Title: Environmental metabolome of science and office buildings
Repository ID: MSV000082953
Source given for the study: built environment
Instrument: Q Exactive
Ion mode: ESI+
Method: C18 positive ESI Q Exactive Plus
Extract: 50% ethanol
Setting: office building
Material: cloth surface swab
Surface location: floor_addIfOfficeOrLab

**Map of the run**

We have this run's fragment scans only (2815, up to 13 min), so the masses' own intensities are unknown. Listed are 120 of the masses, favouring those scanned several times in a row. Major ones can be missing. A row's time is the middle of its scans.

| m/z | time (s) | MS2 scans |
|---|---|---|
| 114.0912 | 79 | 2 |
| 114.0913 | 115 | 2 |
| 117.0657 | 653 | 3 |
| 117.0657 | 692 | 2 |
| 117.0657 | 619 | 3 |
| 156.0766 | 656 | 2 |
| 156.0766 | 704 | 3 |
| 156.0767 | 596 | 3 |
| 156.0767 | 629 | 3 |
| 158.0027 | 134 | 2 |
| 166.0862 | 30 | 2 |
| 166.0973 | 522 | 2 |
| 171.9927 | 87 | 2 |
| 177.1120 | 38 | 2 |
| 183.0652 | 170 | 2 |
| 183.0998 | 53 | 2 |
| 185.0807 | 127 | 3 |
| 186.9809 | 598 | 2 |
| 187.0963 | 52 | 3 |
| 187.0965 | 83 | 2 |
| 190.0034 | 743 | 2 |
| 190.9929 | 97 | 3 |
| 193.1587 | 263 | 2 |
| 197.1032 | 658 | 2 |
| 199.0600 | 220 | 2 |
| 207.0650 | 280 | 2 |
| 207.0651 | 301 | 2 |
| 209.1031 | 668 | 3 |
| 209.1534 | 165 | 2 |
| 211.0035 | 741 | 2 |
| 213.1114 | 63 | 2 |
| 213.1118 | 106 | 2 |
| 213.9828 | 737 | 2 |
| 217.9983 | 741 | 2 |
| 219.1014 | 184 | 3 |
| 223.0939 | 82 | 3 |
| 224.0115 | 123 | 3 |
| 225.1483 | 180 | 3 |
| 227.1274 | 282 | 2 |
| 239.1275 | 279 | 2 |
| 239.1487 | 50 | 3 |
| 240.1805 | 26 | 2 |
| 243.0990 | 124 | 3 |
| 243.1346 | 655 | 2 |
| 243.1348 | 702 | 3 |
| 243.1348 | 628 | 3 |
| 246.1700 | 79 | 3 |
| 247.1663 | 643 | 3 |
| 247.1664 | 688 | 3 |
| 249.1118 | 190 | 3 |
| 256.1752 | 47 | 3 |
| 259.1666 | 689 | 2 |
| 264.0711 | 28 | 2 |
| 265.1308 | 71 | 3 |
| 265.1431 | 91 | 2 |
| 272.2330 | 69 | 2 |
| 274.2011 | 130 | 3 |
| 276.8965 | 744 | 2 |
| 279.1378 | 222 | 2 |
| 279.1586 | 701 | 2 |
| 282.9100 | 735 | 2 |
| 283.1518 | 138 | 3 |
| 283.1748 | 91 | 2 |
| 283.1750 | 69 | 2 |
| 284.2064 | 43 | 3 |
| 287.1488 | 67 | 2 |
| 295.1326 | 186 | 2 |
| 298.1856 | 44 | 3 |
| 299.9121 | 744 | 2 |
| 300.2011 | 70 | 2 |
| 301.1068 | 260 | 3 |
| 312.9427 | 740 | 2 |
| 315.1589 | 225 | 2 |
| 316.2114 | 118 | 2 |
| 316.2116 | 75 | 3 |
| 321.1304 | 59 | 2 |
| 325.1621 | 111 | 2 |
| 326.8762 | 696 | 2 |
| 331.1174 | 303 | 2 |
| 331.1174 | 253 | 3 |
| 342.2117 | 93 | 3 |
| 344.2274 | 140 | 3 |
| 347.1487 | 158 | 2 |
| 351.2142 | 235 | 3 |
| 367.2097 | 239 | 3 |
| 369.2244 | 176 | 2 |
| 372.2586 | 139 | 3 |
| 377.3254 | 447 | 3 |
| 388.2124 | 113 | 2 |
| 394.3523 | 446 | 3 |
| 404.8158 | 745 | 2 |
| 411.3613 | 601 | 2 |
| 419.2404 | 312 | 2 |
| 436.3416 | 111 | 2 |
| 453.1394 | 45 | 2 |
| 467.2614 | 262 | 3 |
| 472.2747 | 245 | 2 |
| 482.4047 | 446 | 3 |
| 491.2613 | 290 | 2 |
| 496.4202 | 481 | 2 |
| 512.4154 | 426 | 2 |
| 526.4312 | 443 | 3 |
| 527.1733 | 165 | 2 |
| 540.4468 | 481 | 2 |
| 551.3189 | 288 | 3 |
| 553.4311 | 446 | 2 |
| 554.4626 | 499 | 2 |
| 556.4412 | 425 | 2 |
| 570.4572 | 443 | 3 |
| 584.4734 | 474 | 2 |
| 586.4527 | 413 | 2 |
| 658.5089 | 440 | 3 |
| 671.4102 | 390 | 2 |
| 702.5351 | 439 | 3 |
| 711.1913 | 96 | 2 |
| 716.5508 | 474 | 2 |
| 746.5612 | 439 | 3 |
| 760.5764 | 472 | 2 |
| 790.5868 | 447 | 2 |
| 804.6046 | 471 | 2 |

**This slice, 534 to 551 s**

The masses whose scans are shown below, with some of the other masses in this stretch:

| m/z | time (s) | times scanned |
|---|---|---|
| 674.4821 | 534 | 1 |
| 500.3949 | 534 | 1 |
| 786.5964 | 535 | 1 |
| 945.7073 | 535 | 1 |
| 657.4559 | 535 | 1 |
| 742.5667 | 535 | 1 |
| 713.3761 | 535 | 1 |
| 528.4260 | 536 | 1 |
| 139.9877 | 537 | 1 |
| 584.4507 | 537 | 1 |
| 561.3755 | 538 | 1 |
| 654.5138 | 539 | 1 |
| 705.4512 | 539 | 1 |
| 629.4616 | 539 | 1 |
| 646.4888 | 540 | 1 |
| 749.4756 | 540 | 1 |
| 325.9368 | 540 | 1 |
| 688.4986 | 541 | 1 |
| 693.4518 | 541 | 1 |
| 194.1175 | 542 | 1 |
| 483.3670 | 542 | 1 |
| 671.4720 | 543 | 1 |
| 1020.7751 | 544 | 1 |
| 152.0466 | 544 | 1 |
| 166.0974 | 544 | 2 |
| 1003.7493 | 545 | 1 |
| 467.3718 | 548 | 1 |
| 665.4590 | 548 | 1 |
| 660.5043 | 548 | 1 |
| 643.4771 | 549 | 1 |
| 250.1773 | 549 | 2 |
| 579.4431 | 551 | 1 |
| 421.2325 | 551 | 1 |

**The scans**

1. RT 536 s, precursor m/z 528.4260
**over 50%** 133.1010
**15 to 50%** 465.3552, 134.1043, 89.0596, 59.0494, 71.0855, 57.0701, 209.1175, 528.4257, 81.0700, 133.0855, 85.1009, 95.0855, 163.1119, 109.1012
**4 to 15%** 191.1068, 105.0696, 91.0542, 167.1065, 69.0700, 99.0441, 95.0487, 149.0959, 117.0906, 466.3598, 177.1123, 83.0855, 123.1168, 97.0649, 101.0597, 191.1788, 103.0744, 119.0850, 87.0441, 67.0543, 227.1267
Likely formula C30H54O6 ([M+NH4]+, ion C30H58NO6+). Estimated probability 0.75.
Peak assignments:
57.0701 C4H9+
59.0494 C3H7O+
67.0543 C5H7+
69.0700 C5H9+
71.0855 C5H11+
81.0700 C6H9+
83.0855 C6H11+
85.1009 C6H13+
87.0441 C4H7O2+
91.0542 C7H7+
95.0487 C6H7O+
95.0855 C7H11+
97.0649 C6H9O+
99.0441 C5H7O2+
101.0597 C5H9O2+
103.0744 C5H11O2+
105.0696 C8H9+
109.1012 C8H13+
117.0906 C6H13O2+
119.0850 C9H11+
123.1168 C9H15+
133.1010 C10H13+
149.0959 C10H13O+
163.1119 C11H15O+
167.1065 C10H15O2+
191.1068 C12H15O2+
191.1788 C14H23+
209.1175 C12H17O3+
227.1267 C12H19O4+
528.4257 C30H58NO6+ (precursor)

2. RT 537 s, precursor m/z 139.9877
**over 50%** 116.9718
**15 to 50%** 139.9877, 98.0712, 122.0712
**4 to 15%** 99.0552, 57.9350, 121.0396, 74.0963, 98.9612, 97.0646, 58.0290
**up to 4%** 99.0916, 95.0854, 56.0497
Probably not a sample metabolite as such: nickel adduct ion, NiC4H6N2+. Estimated probability 0.60.

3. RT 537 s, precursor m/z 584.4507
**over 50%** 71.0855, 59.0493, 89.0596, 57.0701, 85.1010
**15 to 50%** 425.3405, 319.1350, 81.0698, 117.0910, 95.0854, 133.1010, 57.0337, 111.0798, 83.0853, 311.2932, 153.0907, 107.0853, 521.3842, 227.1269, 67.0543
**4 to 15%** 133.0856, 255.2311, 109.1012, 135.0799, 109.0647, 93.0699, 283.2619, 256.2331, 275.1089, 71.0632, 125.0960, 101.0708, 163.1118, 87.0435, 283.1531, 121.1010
Likely formula C33H58O7 ([M+NH4]+, ion C33H62NO7+). A better scan would help confirm this. Estimated probability 0.81.
Peak assignments:
57.0337 C3H5O+
57.0701 C4H9+
59.0493 C3H7O+
67.0543 C5H7+
71.0855 C5H11+
81.0698 C6H9+
83.0853 C6H11+
85.1010 C6H13+
87.0435 C4H7O2+
93.0699 C7H9+
95.0854 C7H11+
107.0853 C8H11+
109.0647 C7H9O+
109.1012 C8H13+
111.0798 C7H11O+
117.0910 C6H13O2+
121.1010 C9H13+
125.0960 C8H13O+
133.1010 C10H13+
135.0799 C9H11O+
153.0907 C9H13O2+
163.1118 C11H15O+
227.1269 C12H19O4+
255.2311 C16H31O2+
283.1531 C15H23O5+
283.2619 C18H35O2+
311.2932 C20H39O2+
521.3842 C31H53O6+

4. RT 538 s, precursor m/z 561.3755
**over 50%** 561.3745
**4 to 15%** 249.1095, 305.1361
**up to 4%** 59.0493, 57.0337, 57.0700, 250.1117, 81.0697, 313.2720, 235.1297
Likely formula C31H54O7 ([M+Na]+, ion C31H54NaO7+). This ion alone may not settle the call. Estimated probability 0.81.
Peak assignments:
57.0337 C3H5O+
57.0700 C4H9+
59.0493 C3H7O+
81.0697 C6H9+
235.1297 C12H20NaO3+
249.1095 C12H18NaO4+
305.1361 C15H22NaO5+
561.3745 C31H54NaO7+ (precursor)

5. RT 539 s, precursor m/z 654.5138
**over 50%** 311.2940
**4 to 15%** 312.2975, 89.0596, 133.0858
Likely CCCCCCCCCCCCCCCCCC(=O)OCCOCCOCCOCCOCCOCCOCCOCCO or a close isomer (C34H68O10, [M+NH4]+). Estimated probability 0.74.
Peak assignments:
311.2940 C20H39O2+

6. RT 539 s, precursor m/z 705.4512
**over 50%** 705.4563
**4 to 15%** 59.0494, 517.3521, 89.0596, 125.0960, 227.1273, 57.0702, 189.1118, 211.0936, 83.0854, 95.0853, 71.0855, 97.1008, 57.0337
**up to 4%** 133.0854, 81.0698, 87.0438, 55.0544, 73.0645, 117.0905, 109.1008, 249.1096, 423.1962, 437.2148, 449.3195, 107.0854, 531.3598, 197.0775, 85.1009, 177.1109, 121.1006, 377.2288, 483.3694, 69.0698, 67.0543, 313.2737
Best ion formula, uncertain: C38H66NaO10+.
Peak assignments:
55.0544 C4H7+
57.0337 C3H5O+
57.0702 C4H9+
59.0494 C3H7O+
67.0543 C5H7+
69.0698 C5H9+
71.0855 C5H11+
73.0645 C4H9O+
81.0698 C6H9+
83.0854 C6H11+
85.1009 C6H13+
87.0438 C4H7O2+
95.0853 C7H11+
97.1008 C7H13+
107.0854 C8H11+
109.1008 C8H13+
117.0905 C6H13O2+
121.1006 C9H13+
125.0960 C8H13O+
189.1118 C9H17O4+
197.0775 C8H14NaO4+
211.0936 C9H16NaO4+
227.1273 C12H19O4+
249.1096 C12H18NaO4+
313.2737 C19H37O3+
377.2288 C20H34NaO5+
437.2148 C21H34NaO8+
517.3521 C31H49O6+
705.4563 C38H66NaO10+ (precursor)

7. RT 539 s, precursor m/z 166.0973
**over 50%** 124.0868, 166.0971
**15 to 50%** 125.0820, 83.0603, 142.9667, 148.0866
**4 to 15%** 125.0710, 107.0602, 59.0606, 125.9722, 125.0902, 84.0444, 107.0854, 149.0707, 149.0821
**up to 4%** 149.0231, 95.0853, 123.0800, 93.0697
Likely formula C8H11N3O ([M+H]+, ion C8H12N3O+). Estimated probability 0.86.
Candidates for C8H11N3O [M+H]+, with the chance of each:
9% N-(2,5-dimethylpyrimidin-4-yl)acetamide, CC(=O)Nc1nc(C)ncc1C (in silico)
4% CC(=O)Nc1cnc(C)nc1C (in silico)
4% CC(=O)Nc1nc(C)cnc1C (in silico)
83% other
Peak assignments:
59.0606 C2H7N2+
83.0603 C4H7N2+ loss of C4H5NO
84.0444 C4H6NO+ loss of C4H6N2
107.0602 C6H7N2+ loss of C2H5NO
124.0868 C6H10N3+ loss of C2H2O
125.0710 C6H9N2O+ loss of C2H3N
148.0866 C8H10N3+ loss of H2O
149.0707 C8H9N2O+ loss of NH3
166.0971 C8H12N3O+ (precursor)

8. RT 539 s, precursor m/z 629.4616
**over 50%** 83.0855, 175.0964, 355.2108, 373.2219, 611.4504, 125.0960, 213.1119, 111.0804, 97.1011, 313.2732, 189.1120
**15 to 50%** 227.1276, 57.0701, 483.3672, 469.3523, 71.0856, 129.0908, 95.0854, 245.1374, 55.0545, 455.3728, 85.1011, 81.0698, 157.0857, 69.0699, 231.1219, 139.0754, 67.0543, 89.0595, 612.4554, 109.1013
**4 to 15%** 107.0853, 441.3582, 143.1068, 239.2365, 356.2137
Best ion formula, uncertain: C35H65O9+.
Peak assignments:
55.0545 C4H7+
57.0701 C4H9+
67.0543 C5H7+
69.0699 C5H9+
71.0856 C5H11+
81.0698 C6H9+
83.0855 C6H11+
85.1011 C6H13+
95.0854 C7H11+
97.1011 C7H13+
107.0853 C8H11+
109.1013 C8H13+
111.0804 C7H11O+
125.0960 C8H13O+
129.0908 C7H13O2+
139.0754 C8H11O2+
143.1068 C8H15O2+
157.0857 C8H13O3+
175.0964 C8H15O4+
189.1120 C9H17O4+
213.1119 C11H17O4+
227.1276 C12H19O4+
231.1219 C11H19O5+
239.2365 C16H31O+
245.1374 C12H21O5+
313.2732 C19H37O3+
355.2108 C19H31O6+
373.2219 C19H33O7+
441.3582 C26H49O5+
455.3728 C27H51O5+
469.3523 C27H49O6+
483.3672 C28H51O6+
611.4504 C35H63O8+ loss of H2O

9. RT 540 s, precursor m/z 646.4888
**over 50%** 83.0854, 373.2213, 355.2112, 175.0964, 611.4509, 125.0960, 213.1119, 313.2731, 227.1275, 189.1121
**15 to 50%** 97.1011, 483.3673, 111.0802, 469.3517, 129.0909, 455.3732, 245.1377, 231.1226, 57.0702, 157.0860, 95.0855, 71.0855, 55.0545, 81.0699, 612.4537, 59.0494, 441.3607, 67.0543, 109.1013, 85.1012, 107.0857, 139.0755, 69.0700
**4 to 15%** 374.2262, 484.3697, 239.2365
Best ion formula, uncertain: C35H68NO9+.
Peak assignments:
55.0545 C4H7+
57.0702 C4H9+
59.0494 C3H7O+
67.0543 C5H7+
69.0700 C5H9+
71.0855 C5H11+
81.0699 C6H9+
83.0854 C6H11+
85.1012 C6H13+
95.0855 C7H11+
97.1011 C7H13+
107.0857 C8H11+
109.1013 C8H13+
111.0802 C7H11O+
125.0960 C8H13O+
129.0909 C7H13O2+
139.0755 C8H11O2+
157.0860 C8H13O3+
175.0964 C8H15O4+
189.1121 C9H17O4+
213.1119 C11H17O4+
227.1275 C12H19O4+
231.1226 C11H19O5+
239.2365 C16H31O+
245.1377 C12H21O5+
313.2731 C19H37O3+
355.2112 C19H31O6+
373.2213 C19H33O7+
455.3732 C27H51O5+
469.3517 C27H49O6+
483.3673 C28H51O6+
611.4509 C35H63O8+ loss of H2O + NH3

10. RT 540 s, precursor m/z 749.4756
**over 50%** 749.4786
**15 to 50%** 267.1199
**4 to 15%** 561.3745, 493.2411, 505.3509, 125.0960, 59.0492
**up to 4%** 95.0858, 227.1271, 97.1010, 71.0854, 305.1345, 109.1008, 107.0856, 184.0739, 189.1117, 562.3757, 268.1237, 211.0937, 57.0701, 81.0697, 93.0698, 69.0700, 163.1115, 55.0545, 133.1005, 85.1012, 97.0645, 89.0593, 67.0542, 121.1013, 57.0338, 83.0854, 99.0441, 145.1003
Low-mass fragments fit 125.0960 C8H13O+, 109.1008 C8H13+, 107.0856 C8H11+, 97.1010 C7H13+, 95.0858 C7H11+, 81.0697 C6H9+, 71.0854 C5H11+, 59.0492 C3H7O+, 57.0701 C4H9+. No confident formula. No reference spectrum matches.

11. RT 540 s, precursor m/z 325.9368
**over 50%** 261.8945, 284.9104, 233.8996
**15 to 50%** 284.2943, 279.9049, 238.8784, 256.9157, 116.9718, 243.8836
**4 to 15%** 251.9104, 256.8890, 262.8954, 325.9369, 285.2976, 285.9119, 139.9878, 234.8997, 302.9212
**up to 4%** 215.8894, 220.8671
Reads as inorganic or metal-containing ion. Estimated probability 0.80.

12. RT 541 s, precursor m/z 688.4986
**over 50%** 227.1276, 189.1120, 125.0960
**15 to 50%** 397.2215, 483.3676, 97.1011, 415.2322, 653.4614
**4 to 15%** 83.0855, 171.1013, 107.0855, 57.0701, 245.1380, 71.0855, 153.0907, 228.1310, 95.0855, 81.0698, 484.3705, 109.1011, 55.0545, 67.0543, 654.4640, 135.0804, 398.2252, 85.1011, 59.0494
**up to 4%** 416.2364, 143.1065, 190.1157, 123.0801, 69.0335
Best ion formula, uncertain: C37H70NO10+.
Peak assignments:
55.0545 C4H7+
57.0701 C4H9+
59.0494 C3H7O+
67.0543 C5H7+
71.0855 C5H11+
81.0698 C6H9+
83.0855 C6H11+
85.1011 C6H13+
95.0855 C7H11+
97.1011 C7H13+
107.0855 C8H11+
109.1011 C8H13+
125.0960 C8H13O+
135.0804 C9H11O+
153.0907 C9H13O2+
171.1013 C9H15O3+
189.1120 C9H17O4+
227.1276 C12H19O4+
245.1380 C12H21O5+
415.2322 C21H35O8+
483.3676 C28H51O6+
653.4614 C37H65O9+ loss of H2O + NH3

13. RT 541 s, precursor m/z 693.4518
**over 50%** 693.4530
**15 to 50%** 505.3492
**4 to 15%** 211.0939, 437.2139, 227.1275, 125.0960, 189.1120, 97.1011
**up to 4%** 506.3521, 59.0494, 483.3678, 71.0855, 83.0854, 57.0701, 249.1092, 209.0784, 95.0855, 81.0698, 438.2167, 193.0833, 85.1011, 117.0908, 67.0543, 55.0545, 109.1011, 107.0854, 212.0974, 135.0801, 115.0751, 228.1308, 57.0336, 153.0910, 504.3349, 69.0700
Best ion formula, uncertain: C37H66NaO10+.
Peak assignments:
55.0545 C4H7+
57.0701 C4H9+
59.0494 C3H7O+
67.0543 C5H7+
71.0855 C5H11+
81.0698 C6H9+
83.0854 C6H11+
85.1011 C6H13+
95.0855 C7H11+
97.1011 C7H13+
107.0854 C8H11+
109.1011 C8H13+
117.0908 C6H13O2+
125.0960 C8H13O+
189.1120 C9H17O4+
193.0833 C9H14NaO3+
209.0784 C9H14NaO4+
211.0939 C9H16NaO4+
227.1275 C12H19O4+
249.1092 C12H18NaO4+
437.2139 C21H34NaO8+
483.3678 C28H51O6+
505.3492 C28H50NaO6+
693.4530 C37H66NaO10+ (precursor)

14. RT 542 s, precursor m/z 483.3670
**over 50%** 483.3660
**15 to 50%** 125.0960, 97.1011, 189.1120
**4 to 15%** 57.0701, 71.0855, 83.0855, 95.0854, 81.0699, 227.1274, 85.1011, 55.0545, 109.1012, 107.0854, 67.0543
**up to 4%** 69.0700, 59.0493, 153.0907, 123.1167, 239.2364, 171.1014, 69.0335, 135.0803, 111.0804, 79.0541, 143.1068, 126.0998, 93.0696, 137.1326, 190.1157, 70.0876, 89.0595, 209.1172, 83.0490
Best ion formula, uncertain: C28H51O6+. This ion alone may not settle the call. Estimated probability 0.66.
Peak assignments:
55.0545 C4H7+
57.0701 C4H9+
59.0493 C3H7O+
67.0543 C5H7+
69.0335 C4H5O+
69.0700 C5H9+
71.0855 C5H11+
79.0541 C6H7+
81.0699 C6H9+
83.0855 C6H11+
85.1011 C6H13+
93.0696 C7H9+
95.0854 C7H11+
97.1011 C7H13+
107.0854 C8H11+
109.1012 C8H13+
111.0804 C7H11O+
123.1167 C9H15+
125.0960 C8H13O+
135.0803 C9H11O+
143.1068 C8H15O2+
153.0907 C9H13O2+
171.1014 C9H15O3+
189.1120 C9H17O4+
227.1274 C12H19O4+
239.2364 C16H31O+
483.3660 C28H51O6+ (precursor)

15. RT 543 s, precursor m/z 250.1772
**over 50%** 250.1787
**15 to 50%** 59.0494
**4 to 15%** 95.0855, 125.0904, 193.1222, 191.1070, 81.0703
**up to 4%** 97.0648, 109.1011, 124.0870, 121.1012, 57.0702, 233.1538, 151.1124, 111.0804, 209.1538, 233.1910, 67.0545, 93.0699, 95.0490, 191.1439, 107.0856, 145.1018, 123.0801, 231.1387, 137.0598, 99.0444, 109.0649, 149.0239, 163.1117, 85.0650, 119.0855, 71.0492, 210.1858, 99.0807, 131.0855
[M+Na]+ of C13H25NO2; a weak lead is 13-aminotridec-8-enoic acid, NCCCCC=CCCCCCCC(=O)O or something close to it. Estimated probability 0.58. Likely class: Fatty Acyls. This ion alone may not settle the call.
Peak assignments:
57.0702 C4H9+
59.0494 C3H7O+
67.0545 C5H7+
71.0492 C4H7O+
81.0703 C6H9+
85.0650 C5H9O+
93.0699 C7H9+
95.0490 C6H7O+
95.0855 C7H11+
97.0648 C6H9O+
99.0444 C5H7O2+
99.0807 C6H11O+
107.0856 C8H11+
109.0649 C7H9O+
109.1011 C8H13+
111.0804 C7H11O+
119.0855 C9H11+
121.1012 C9H13+
123.0801 C8H11O+
131.0855 C10H11+
145.1018 C11H13+
151.1124 C10H15O+
163.1117 C11H15O+
209.1538 C13H21O2+
210.1858 C13H24NO+ loss of HNaO
250.1787 C13H25NNaO2+ (precursor)

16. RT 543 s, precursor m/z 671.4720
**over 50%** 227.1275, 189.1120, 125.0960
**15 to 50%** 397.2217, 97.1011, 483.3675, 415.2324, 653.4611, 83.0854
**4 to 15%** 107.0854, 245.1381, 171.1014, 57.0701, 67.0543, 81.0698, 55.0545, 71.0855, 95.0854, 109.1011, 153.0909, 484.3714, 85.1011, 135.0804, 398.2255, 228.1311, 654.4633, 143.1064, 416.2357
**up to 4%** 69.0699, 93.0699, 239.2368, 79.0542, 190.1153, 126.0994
Best ion formula, uncertain: C37H67O10+.
Peak assignments:
55.0545 C4H7+
57.0701 C4H9+
67.0543 C5H7+
71.0855 C5H11+
81.0698 C6H9+
83.0854 C6H11+
85.1011 C6H13+
95.0854 C7H11+
97.1011 C7H13+
107.0854 C8H11+
109.1011 C8H13+
125.0960 C8H13O+
135.0804 C9H11O+
143.1064 C8H15O2+
153.0909 C9H13O2+
171.1014 C9H15O3+
189.1120 C9H17O4+
227.1275 C12H19O4+
245.1381 C12H21O5+
397.2217 C21H33O7+
415.2324 C21H35O8+
483.3675 C28H51O6+
653.4611 C37H65O9+ loss of H2O

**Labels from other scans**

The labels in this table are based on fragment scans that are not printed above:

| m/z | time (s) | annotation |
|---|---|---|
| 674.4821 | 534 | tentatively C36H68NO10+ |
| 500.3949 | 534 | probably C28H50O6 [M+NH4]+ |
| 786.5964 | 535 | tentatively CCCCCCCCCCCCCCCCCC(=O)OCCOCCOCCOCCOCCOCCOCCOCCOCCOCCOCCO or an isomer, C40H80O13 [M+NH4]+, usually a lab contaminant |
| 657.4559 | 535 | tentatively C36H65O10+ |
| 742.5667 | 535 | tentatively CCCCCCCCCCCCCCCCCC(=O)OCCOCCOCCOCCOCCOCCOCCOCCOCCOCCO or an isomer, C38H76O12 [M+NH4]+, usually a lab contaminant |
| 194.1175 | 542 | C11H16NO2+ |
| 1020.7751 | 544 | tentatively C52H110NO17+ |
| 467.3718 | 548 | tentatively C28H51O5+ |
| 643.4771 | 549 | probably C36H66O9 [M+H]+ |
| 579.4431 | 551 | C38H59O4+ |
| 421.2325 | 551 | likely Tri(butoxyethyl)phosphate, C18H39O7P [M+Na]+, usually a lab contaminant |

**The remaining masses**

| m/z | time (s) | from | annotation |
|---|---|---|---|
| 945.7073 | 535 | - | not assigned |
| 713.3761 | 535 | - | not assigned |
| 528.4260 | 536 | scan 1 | probably C30H54O6 [M+NH4]+ |
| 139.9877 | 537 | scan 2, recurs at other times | probably a nickel adduct ion (perhaps background, or a peak's tail) |
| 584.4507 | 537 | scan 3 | probably C33H58O7 [M+NH4]+ |
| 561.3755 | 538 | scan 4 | probably C31H54O7 [M+Na]+ |
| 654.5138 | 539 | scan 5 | likely CCCCCCCCCCCCCCCCCC(=O)OCCOCCOCCOCCOCCOCCOCCOCCO or an isomer, C34H68O10 [M+NH4]+, usually a lab contaminant |
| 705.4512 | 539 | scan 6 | tentatively C38H66NaO10+ |
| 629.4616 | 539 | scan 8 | tentatively C35H65O9+ |
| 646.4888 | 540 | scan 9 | tentatively C35H68NO9+ |
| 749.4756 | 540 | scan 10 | not assigned |
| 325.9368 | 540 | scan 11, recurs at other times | probably an inorganic or metal-containing ion (perhaps background, or a peak's tail) |
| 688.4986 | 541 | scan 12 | tentatively C37H70NO10+ |
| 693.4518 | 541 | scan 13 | tentatively C37H66NaO10+ |
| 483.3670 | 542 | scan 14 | tentatively C28H51O6+ |
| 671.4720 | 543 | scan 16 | tentatively C37H67O10+ |
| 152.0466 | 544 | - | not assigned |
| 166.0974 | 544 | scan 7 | probably C8H11N3O [M+H]+ |
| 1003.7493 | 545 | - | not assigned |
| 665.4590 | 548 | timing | probably [M+Na]+ of the molecule that gives 643.4771 (C36H66O9) |
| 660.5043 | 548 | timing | probably [M+NH4]+ of the molecule that gives 643.4771 (C36H66O9) |
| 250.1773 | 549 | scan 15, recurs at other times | tentatively 13-aminotridec-8-enoic acid or an isomer, C13H25NO2 [M+Na]+ (perhaps background, or a peak's tail) |

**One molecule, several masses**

- At 549 s, 3 masses probably come from one molecule, C36H66O9: 643.4771 [M+H]+, 665.4590 [M+Na]+ and 660.5043 [M+NH4]+.